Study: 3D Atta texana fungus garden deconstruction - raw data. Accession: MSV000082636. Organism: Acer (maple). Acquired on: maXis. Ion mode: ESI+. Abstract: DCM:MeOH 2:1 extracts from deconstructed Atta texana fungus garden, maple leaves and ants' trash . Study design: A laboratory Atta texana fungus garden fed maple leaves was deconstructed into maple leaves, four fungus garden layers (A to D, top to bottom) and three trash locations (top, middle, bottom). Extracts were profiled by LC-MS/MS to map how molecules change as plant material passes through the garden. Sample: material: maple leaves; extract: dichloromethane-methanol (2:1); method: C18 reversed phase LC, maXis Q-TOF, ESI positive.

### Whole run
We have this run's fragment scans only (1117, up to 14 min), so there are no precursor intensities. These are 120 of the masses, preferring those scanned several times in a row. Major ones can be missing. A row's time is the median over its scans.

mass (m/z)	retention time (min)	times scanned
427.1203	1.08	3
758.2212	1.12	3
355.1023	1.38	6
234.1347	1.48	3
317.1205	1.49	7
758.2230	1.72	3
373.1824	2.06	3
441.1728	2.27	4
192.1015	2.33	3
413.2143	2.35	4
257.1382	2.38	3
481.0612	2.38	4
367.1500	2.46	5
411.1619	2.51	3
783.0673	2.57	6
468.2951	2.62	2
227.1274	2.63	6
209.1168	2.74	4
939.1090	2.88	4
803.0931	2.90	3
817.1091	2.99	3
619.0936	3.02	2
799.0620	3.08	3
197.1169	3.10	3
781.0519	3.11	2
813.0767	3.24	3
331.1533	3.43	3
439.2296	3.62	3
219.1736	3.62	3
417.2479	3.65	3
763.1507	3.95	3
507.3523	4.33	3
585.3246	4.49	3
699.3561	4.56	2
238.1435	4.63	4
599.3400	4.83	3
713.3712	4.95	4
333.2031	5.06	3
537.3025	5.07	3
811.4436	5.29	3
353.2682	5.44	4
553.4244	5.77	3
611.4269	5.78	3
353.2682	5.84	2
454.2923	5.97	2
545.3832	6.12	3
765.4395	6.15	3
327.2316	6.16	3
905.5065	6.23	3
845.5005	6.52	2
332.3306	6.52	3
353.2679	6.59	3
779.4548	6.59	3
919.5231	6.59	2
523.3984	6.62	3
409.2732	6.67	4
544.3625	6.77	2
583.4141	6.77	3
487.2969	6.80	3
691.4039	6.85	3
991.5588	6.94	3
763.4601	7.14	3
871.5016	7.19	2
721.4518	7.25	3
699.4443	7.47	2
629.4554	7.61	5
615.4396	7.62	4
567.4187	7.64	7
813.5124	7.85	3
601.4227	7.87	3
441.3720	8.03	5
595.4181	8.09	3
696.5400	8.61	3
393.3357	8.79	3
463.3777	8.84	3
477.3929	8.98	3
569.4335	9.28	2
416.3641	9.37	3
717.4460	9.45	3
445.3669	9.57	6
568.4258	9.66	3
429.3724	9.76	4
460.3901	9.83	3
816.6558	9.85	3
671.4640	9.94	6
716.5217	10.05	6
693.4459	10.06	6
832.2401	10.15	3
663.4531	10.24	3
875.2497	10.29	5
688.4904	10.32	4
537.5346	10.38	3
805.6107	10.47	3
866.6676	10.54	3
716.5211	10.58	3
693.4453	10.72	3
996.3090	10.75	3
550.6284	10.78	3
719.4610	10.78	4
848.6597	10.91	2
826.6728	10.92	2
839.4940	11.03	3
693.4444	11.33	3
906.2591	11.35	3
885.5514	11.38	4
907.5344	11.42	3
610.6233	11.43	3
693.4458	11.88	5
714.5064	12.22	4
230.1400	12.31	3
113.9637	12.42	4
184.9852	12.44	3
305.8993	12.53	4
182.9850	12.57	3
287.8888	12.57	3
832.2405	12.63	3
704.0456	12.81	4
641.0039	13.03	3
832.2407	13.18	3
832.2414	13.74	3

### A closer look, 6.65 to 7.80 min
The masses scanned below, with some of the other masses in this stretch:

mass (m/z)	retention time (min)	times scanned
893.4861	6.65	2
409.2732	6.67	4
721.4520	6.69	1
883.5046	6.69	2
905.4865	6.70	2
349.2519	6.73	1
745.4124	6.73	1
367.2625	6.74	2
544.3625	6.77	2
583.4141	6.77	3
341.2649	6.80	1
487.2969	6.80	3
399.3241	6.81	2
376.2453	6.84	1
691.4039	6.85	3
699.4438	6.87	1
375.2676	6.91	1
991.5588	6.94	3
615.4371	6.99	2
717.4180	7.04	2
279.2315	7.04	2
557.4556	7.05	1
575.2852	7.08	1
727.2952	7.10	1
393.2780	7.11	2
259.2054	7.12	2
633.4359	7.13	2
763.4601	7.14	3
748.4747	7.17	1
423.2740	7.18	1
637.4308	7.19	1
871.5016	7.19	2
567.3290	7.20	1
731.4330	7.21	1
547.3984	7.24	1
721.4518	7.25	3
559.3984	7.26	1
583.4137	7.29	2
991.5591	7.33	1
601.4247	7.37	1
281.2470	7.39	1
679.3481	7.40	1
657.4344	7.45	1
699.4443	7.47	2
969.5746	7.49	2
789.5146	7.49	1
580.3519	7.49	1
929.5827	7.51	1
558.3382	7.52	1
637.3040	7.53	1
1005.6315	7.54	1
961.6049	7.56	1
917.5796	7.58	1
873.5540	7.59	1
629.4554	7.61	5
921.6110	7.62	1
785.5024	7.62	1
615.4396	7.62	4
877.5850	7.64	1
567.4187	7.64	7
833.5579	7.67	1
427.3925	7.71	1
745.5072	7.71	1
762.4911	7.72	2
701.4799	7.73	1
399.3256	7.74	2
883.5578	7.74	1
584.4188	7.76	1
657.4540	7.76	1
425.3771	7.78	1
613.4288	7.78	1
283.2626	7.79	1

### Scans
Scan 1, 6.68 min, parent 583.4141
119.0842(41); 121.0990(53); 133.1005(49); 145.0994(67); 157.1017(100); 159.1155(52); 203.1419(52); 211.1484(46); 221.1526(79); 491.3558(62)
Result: Likely formula C40H54O3 ([M+H]+, ion C40H55O3+). (p = 0.91).
Assigned peaks: 133.1005 C10H13+ | 157.1017 C12H13+ | 203.1419 C14H19O+ | 211.1484 C16H19+ | 221.1526 C14H21O2+
Chance of each structure for C40H54O3 [M+H]+: Cyclodiadinoxanthin, CC(C#CC1=C(C)CC(O)CC1(C)C)=CC=CC(C)=CC=CC=C(C)C=CC=C(C)C=CC12OC(CC1(C)C)CC2(C)O (14%) | 7,8-Didehydrodeepoxysalmoxanthin/ Gobiusxanthin, CC(C#CC1=C(C)CC(O)CC1(C)C)=CC=CC(C)=CC=CC=C(C)C=CC=C(C)C=CC1(O)C(C)=CC(O)CC1(C)C (10%) | fritschiellaxanthin, CC(C=CC=C(C)C=CC1=C(C)C(=O)C(O)CC1(C)C)=CC=CC=C(C)C=CC=C(C)C=CC1C(C)=CC(O)CC1(C)C (6%) | none of these (70%)

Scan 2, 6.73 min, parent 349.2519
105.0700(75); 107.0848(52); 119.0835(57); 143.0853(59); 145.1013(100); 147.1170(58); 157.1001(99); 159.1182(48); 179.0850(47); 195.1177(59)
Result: Best ion formula, uncertain: C25H33O+. (p = 0.59).
Assigned peaks: 105.0700 C8H9+ | 107.0848 C8H11+ | 143.0853 C11H11+ | 145.1013 C11H13+ | 147.1170 C11H15+ | 157.1001 C12H13+ (C13H20O lost) | 179.0850 C14H11+ (C11H22O lost)

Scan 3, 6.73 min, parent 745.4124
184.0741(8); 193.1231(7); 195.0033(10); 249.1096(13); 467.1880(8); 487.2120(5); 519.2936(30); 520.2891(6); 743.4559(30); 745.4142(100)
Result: Unassigned.

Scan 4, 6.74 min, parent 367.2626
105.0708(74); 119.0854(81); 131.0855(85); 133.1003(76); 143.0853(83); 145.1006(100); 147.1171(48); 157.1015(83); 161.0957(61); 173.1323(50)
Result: The ion is C25H35O2+. (p = 0.97).
Assigned peaks: 119.0854 C9H11+ | 131.0855 C10H11+ | 133.1003 C10H13+ | 143.0853 C11H11+ | 145.1006 C11H13+ | 147.1171 C11H15+ | 157.1015 C12H13+ | 161.0957 C11H13O+ | 173.1323 C13H17+ (C12H18O2 lost)

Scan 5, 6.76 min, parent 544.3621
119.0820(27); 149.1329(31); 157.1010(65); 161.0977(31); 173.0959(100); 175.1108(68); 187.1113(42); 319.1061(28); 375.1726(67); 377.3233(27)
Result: Small ions: 157.1010 C12H13+, 149.1329 C11H17+.

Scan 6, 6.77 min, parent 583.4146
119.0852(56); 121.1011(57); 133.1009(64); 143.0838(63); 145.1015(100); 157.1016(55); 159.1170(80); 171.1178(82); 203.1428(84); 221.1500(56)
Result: The ion is C40H55O3+. (p = 0.97).
Assigned peaks: 119.0852 C9H11+ | 121.1011 C9H13+ | 133.1009 C10H13+ | 145.1015 C11H13+ | 157.1016 C12H13+ | 159.1170 C12H15+ | 203.1428 C14H19O+
Chance of each structure: violaxanthin, CC(C=CC=C(C)C=CC12OC1(C)CC(O)CC2(C)C)=CC=CC=C(C)C=CC=C(C)C=CC12OC1(C)CC(O)CC2(C)C as [M+H-H2O]+ (33%) | 9'-cis-neoxanthin, CC(C=C=C1C(C)(C)CC(O)CC1(C)O)=CC=CC(C)=CC=CC=C(C)C=CC=C(C)C=CC12OC1(C)CC(O)CC2(C)C as [M+H-H2O]+ (16%) | 4',4'-dihydroxyechinenone, CC(C=CC=C(C)C=CC1=C(C)C(=O)CCC1(C)C)=CC=CC=C(C)C=CC=C(C)C=CC1=C(C)C(O)(O)CCC1(C)C as [M+H]+ (4%) | Adonixanthin, CC(C=CC=C(C)C=CC1=C(C)CC(O)CC1(C)C)=CC=CC=C(C)C=CC=C(C)C=CC1=C(C)C(=O)C(O)CC1(C)C as [M+H]+ (4%) | none of these (43%)

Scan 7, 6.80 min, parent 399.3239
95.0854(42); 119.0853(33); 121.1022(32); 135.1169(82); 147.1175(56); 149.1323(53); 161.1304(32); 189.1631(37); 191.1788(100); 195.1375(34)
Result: Best ion formula, uncertain: C27H43O2+. A better scan would help confirm this. (p = 0.74).
Assigned peaks: 95.0854 C7H11+ | 119.0853 C9H11+ | 135.1169 C10H15+ | 147.1175 C11H15+ | 149.1323 C11H17+ | 189.1631 C14H21+ | 191.1788 C14H23+ | 195.1375 C12H19O2+

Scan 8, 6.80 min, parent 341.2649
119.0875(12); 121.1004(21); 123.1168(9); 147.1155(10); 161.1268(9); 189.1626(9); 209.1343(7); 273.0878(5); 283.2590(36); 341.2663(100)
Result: Small ions: 123.1168 C9H15+, 121.1004 C9H13+.

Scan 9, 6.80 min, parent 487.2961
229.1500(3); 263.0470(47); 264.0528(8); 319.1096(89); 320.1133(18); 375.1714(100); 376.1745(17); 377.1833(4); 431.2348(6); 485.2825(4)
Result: Tentatively CC(C)(C)c1cc2c(c(C(C)(C)C)c1)OP(=O)(O)Oc1c(cc(C(C)(C)C)cc1C(C)(C)C)C2 (C29H43O4P, [M+H]+). (p = 0.57).
Assigned peaks: 263.0470 C13H12O4P+ | 319.1096 C17H20O4P+ (C12H24 lost) | 375.1714 C21H28O4P+ (C8H16 lost) | 431.2348 C25H36O4P+ (C4H8 lost)
Chance of each structure for C29H43O4P [M+H]+: CC(C)(C)c1cc2c(c(C(C)(C)C)c1)OP(=O)(O)Oc1c(cc(C(C)(C)C)cc1C(C)(C)C)C2 (57%) | none of these (43%)

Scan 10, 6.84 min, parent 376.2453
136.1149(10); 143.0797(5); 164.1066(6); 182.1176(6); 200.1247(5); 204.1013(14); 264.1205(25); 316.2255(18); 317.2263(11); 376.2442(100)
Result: Best ion formula, uncertain: C20H35NNaO4+. (p = 0.59).
Assigned peaks: 164.1066 C10H14NO+ | 182.1176 C10H16NO2+ (C10H19NaO2 lost) | 200.1247 C8H19NNaO3+ (C12H16O lost) | 204.1013 C12H14NO2+ | 264.1205 C12H19NNaO4+ (C8H16 lost) | 316.2255 C18H31NNaO2+ (C2H4O2 lost) | 376.2442 C20H35NNaO4+ (precursor)

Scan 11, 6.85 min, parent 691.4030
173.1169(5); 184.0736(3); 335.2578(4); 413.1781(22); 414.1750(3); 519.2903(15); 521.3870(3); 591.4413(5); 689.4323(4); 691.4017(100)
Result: No confident match or formula.

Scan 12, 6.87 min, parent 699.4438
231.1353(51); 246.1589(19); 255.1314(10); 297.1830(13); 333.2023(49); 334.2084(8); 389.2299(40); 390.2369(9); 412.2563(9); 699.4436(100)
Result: Unassigned.

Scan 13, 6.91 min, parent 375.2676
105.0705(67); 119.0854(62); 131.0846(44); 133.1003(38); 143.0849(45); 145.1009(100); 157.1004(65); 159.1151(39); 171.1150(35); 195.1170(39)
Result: Ranked ion formulas (unconfirmed): C27H35O+ 0.77. If C27H35O+: assigned product ions: 195.1170 C15H15+, 157.1004 C12H13+, 145.1009 C11H13+, 143.0849 C11H11+, 133.1003 C10H13+, 131.0846 C10H11+, 119.0854 C9H11+, 105.0705 C8H9+.

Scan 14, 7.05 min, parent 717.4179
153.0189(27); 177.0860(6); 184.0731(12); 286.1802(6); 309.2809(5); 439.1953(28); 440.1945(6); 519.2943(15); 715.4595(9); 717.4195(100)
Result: No confident match or formula.

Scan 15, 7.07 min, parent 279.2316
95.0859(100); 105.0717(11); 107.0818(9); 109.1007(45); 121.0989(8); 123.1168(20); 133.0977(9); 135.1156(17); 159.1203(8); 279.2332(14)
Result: The ion is C18H31O2+. (p = 1.00).
Assigned peaks: 95.0859 C7H11+ (C11H20O2 lost) | 109.1007 C8H13+ (C10H18O2 lost) | 123.1168 C9H15+ (C9H16O2 lost) | 279.2332 C18H31O2+ (precursor)

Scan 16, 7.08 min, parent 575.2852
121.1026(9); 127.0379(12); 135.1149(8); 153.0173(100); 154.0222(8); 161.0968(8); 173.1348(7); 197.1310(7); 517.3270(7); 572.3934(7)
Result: Best ion formula, uncertain: C31H43O10+. (p = 0.60).
Assigned peaks: 127.0379 C6H7O3+ | 153.0173 C7H5O4+ | 161.0968 C11H13O+

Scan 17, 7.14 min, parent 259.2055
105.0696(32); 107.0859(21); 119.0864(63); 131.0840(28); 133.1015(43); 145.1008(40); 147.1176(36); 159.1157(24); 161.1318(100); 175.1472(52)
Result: The ion is C18H27O+. (p = 1.00).
Assigned peaks: 105.0696 C8H9+ (C10H18O lost) | 107.0859 C8H11+ (C10H16O lost) | 133.1015 C10H13+ (C8H14O lost) | 145.1008 C11H13+ (C7H14O lost) | 147.1176 C11H15+ (C7H12O lost) | 159.1157 C12H15+ (C6H12O lost) | 161.1318 C12H17+ (C6H10O lost) | 175.1472 C13H19+ (C5H8O lost)

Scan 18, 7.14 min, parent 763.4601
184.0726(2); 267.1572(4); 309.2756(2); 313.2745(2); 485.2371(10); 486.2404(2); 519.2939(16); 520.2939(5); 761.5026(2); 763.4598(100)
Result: Likely formula C40H68O12 ([M+Na]+, ion C40H68NaO12+). (p = 0.71).
Assigned peaks: 267.1572 C13H24NaO4+ | 309.2756 C18H38NaO2+ | 313.2745 C19H37O3+ | 763.4598 C40H68NaO12+ (precursor)

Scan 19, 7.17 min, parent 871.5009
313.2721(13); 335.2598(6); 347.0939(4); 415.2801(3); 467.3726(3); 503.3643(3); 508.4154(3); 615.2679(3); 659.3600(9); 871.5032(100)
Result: No annotation.

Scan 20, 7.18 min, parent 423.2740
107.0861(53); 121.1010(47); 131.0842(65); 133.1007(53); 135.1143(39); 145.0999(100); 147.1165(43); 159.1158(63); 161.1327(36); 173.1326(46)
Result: The ion is C24H39O6+.

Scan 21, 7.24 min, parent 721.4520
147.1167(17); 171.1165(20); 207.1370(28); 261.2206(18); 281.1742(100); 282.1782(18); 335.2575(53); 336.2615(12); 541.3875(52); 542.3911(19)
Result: Neutral losses: C6H12O6 to 541.3875. Small ions: 171.1165 C13H15+, 147.1167 C11H15+.

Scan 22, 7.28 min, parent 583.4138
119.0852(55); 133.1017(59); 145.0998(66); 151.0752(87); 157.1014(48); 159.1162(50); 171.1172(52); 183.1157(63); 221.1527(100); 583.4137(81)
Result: The ion is C40H55O3+. (p = 0.99).
Assigned peaks: 119.0852 C9H11+ | 133.1017 C10H13+ | 151.0752 C9H11O2+ | 157.1014 C12H13+ | 159.1162 C12H15+ | 171.1172 C13H15+ | 183.1157 C14H15+ | 221.1527 C14H21O2+ | 583.4137 C40H55O3+ (precursor)

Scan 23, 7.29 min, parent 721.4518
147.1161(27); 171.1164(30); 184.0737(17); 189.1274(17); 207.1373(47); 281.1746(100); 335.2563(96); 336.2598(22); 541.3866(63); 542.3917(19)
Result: Neutral losses: C6H12O6 to 541.3866. Small ions: 171.1164 C13H15+, 147.1161 C11H15+.

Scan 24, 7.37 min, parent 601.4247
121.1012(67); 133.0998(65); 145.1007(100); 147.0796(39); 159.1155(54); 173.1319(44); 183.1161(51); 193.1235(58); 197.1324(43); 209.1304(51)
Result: The ion is C40H57O4+.

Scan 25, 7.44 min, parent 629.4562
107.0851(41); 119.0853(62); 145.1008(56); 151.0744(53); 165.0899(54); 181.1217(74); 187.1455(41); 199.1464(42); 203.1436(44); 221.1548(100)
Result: The ion is C42H61O4+. A better scan would help confirm this.

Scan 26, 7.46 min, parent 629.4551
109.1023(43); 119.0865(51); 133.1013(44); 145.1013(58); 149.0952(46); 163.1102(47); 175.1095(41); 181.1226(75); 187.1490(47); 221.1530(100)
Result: Best ion formula, uncertain: C42H61O4+. A better scan would help confirm this.

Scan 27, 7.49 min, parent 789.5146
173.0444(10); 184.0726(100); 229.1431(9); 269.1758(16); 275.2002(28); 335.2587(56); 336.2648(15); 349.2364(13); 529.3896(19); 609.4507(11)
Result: Neutral losses: C6H12O6 to 609.4507.

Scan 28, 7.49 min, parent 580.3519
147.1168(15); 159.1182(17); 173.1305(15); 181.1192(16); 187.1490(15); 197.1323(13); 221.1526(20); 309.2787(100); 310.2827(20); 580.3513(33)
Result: Small ions: 147.1168 C11H15+.

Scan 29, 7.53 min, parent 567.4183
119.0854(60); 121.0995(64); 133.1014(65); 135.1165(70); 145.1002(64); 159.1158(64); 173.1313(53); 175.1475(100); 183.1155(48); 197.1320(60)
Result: Likely formula C40H54O2 ([M+H]+, ion C40H55O2+). (p = 0.84).
Assigned peaks: 119.0854 C9H11+ | 133.1014 C10H13+ | 135.1165 C10H15+ | 145.1002 C11H13+ | 159.1158 C12H15+ | 173.1313 C13H17+ | 175.1475 C13H19+ | 197.1320 C15H17+

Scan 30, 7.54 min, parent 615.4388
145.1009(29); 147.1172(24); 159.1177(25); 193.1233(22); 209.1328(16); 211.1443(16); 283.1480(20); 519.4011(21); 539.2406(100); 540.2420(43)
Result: The ion is C41H59O4+. A better scan would help confirm this.

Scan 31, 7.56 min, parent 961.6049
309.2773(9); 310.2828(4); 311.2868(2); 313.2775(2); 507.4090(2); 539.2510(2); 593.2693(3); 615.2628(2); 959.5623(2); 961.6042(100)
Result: Not annotated.

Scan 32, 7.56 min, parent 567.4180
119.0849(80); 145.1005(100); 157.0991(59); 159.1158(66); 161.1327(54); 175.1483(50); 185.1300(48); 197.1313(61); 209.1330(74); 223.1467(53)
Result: The ion is C40H55O2+. A better scan would help confirm this.

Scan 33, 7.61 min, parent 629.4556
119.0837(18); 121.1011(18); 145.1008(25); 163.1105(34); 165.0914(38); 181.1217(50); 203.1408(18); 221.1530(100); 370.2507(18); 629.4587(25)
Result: The ion is C42H61O4+. (p = 0.93).
Assigned peaks: 121.1011 C9H13+ | 145.1008 C11H13+ | 165.0914 C10H13O2+ | 181.1217 C11H17O2+ | 221.1530 C14H21O2+ | 370.2507 C24H34O3+• | 629.4587 C42H61O4+ (precursor)

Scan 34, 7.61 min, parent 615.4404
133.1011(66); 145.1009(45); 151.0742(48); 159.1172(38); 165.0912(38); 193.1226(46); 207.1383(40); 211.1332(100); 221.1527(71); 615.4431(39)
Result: The ion is C41H59O4+. (p = 0.97). Likely class: Prenol lipids.
Assigned peaks: 133.1011 C10H13+ | 145.1009 C11H13+ | 151.0742 C9H11O2+ | 159.1172 C12H15+ | 165.0912 C10H13O2+ | 193.1226 C12H17O2+ | 207.1383 C13H19O2+ | 211.1332 C12H19O3+ | 221.1527 C14H21O2+ | 615.4431 C41H59O4+ (precursor)

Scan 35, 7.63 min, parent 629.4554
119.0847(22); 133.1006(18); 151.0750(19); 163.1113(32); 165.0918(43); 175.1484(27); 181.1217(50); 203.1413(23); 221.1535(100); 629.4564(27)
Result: The ion is C42H61O4+. (p = 0.93). Likely class: Prenol lipids.
Assigned peaks: 119.0847 C9H11+ | 133.1006 C10H13+ | 151.0750 C9H11O2+ | 163.1113 C11H15O+ | 165.0918 C10H13O2+ | 175.1484 C13H19+ | 181.1217 C11H17O2+ | 221.1535 C14H21O2+ | 629.4564 C42H61O4+ (precursor)

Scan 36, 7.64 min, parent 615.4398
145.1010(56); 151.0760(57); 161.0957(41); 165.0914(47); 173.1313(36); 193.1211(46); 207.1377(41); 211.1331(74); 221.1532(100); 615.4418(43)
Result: The ion is C41H59O4+. (p = 0.97). Likely class: Prenol lipids.
Assigned peaks: 145.1010 C11H13+ | 151.0760 C9H11O2+ | 161.0957 C11H13O+ | 165.0914 C10H13O2+ | 193.1211 C12H17O2+ | 207.1377 C13H19O2+ | 211.1331 C12H19O3+ | 221.1532 C14H21O2+ | 615.4418 C41H59O4+ (precursor)

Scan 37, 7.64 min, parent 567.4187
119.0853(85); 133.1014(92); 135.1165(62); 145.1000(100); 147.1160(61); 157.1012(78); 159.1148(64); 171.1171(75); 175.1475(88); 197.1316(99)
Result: The ion is C40H55O2+. (p = 1.00).
Assigned peaks: 119.0853 C9H11+ | 133.1014 C10H13+ | 135.1165 C10H15+ | 145.1000 C11H13+ | 147.1160 C11H15+ | 157.1012 C12H13+ | 171.1171 C13H15+ | 175.1475 C13H19+ | 197.1316 C15H17+

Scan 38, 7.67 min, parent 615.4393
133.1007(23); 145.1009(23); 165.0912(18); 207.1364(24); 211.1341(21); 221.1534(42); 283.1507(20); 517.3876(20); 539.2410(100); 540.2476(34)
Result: Small ions: 145.1009 C11H13+, 133.1007 C10H13+.

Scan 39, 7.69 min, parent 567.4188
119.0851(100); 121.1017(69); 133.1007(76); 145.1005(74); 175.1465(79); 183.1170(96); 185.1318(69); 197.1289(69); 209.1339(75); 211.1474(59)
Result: Likely formula C40H54O2 ([M+H]+, ion C40H55O2+). (p = 0.81).
Assigned peaks: 119.0851 C9H11+ | 121.1017 C9H13+ | 133.1007 C10H13+ | 145.1005 C11H13+ | 183.1170 C14H15+ | 185.1318 C14H17+ | 211.1474 C16H19+
Chance of each structure for C40H54O2 [M+H]+: Diatoxanthin, CC(C#CC1=C(C)CC(O)CC1(C)C)=CC=CC(C)=CC=CC=C(C)C=CC=C(C)C=CC1=C(C)CC(O)CC1(C)C (10%) | none of these (90%)

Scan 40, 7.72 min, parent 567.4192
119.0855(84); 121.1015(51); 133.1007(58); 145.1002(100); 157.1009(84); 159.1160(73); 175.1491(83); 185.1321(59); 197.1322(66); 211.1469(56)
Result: The ion is C40H55O2+. (p = 1.00).
Assigned peaks: 119.0855 C9H11+ | 121.1015 C9H13+ | 133.1007 C10H13+ | 145.1002 C11H13+ | 157.1009 C12H13+ | 159.1160 C12H15+ | 185.1321 C14H17+ | 197.1322 C15H17+ | 211.1469 C16H19+

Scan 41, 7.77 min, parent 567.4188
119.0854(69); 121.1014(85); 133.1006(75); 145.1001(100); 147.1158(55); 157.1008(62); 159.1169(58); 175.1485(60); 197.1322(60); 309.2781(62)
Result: Likely formula C40H54O2 ([M+H]+, ion C40H55O2+). (p = 0.82).
Assigned peaks: 119.0854 C9H11+ | 121.1014 C9H13+ | 133.1006 C10H13+ | 145.1001 C11H13+ | 147.1158 C11H15+ | 157.1008 C12H13+ | 159.1169 C12H15+ | 175.1485 C13H19+ | 197.1322 C15H17+ | 309.2781 C20H37O2+
Chance of each structure for C40H54O2 [M+H]+: Diatoxanthin, CC(C#CC1=C(C)CC(O)CC1(C)C)=CC=CC(C)=CC=CC=C(C)C=CC=C(C)C=CC1=C(C)CC(O)CC1(C)C (10%) | none of these (90%)

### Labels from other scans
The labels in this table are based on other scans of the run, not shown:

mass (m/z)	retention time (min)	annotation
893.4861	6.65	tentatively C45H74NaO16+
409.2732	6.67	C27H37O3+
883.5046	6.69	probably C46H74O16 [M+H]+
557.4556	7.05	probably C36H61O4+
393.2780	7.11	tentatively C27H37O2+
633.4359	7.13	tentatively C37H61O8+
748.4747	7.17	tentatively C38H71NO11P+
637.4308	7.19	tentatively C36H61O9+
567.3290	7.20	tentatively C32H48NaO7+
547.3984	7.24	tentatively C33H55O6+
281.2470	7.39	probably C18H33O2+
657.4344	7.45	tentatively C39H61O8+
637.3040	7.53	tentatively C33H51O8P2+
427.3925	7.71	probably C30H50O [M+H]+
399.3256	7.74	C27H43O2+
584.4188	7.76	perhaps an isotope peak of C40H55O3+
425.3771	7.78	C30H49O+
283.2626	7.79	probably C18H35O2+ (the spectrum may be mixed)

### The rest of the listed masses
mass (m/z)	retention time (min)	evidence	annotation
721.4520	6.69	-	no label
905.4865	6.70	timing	probably [M+Na]+ of the molecule that gives 883.5046 (C46H74O16)
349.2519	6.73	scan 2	tentatively C25H33O+
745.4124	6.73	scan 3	no label
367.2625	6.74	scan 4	C25H35O2+
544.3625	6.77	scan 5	no label
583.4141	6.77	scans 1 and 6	probably C40H54O3 [M+H]+
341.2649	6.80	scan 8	no label
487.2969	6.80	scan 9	tentatively CC(C)(C)c1cc2c(c(C(C)(C)C)c1)OP(=O)(O)Oc1c(cc(C(C)(C)C)cc1C(C)(C)C)C2, C29H43O4P [M+H]+, usually a lab contaminant
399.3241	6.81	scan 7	tentatively C27H43O2+
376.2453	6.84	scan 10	tentatively C20H35NNaO4+
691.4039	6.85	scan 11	no label
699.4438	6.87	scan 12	no label
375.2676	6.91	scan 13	no label
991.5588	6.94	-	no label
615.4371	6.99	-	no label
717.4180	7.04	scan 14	no label
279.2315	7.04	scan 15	C18H31O2+
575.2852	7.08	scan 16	tentatively C31H43O10+
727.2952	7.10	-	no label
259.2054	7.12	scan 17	C18H27O+
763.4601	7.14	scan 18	probably C40H68O12 [M+Na]+
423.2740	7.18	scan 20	probably C24H39O6+
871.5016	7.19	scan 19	no label
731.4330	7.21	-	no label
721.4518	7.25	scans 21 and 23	no label
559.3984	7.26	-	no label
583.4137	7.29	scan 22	C40H55O3+
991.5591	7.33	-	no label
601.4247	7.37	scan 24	probably C40H57O4+
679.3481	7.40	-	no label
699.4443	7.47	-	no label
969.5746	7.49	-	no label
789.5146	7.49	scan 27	no label
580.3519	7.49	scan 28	no label
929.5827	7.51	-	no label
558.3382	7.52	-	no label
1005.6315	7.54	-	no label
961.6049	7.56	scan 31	no label
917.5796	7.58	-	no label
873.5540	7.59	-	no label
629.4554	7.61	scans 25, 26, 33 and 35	probably C42H61O4+
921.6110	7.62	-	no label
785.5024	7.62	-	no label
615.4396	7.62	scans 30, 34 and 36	probably C41H59O4+
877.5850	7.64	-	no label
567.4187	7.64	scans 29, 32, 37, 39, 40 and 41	probably C40H54O2 [M+H]+
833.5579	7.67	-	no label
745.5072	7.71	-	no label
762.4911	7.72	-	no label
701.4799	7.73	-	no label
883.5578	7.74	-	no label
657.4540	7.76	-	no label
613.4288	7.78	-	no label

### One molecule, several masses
- At 6.69 min, 2 masses probably come from one molecule, C46H74O16: 883.5046 [M+H]+ and 905.4865 [M+Na]+.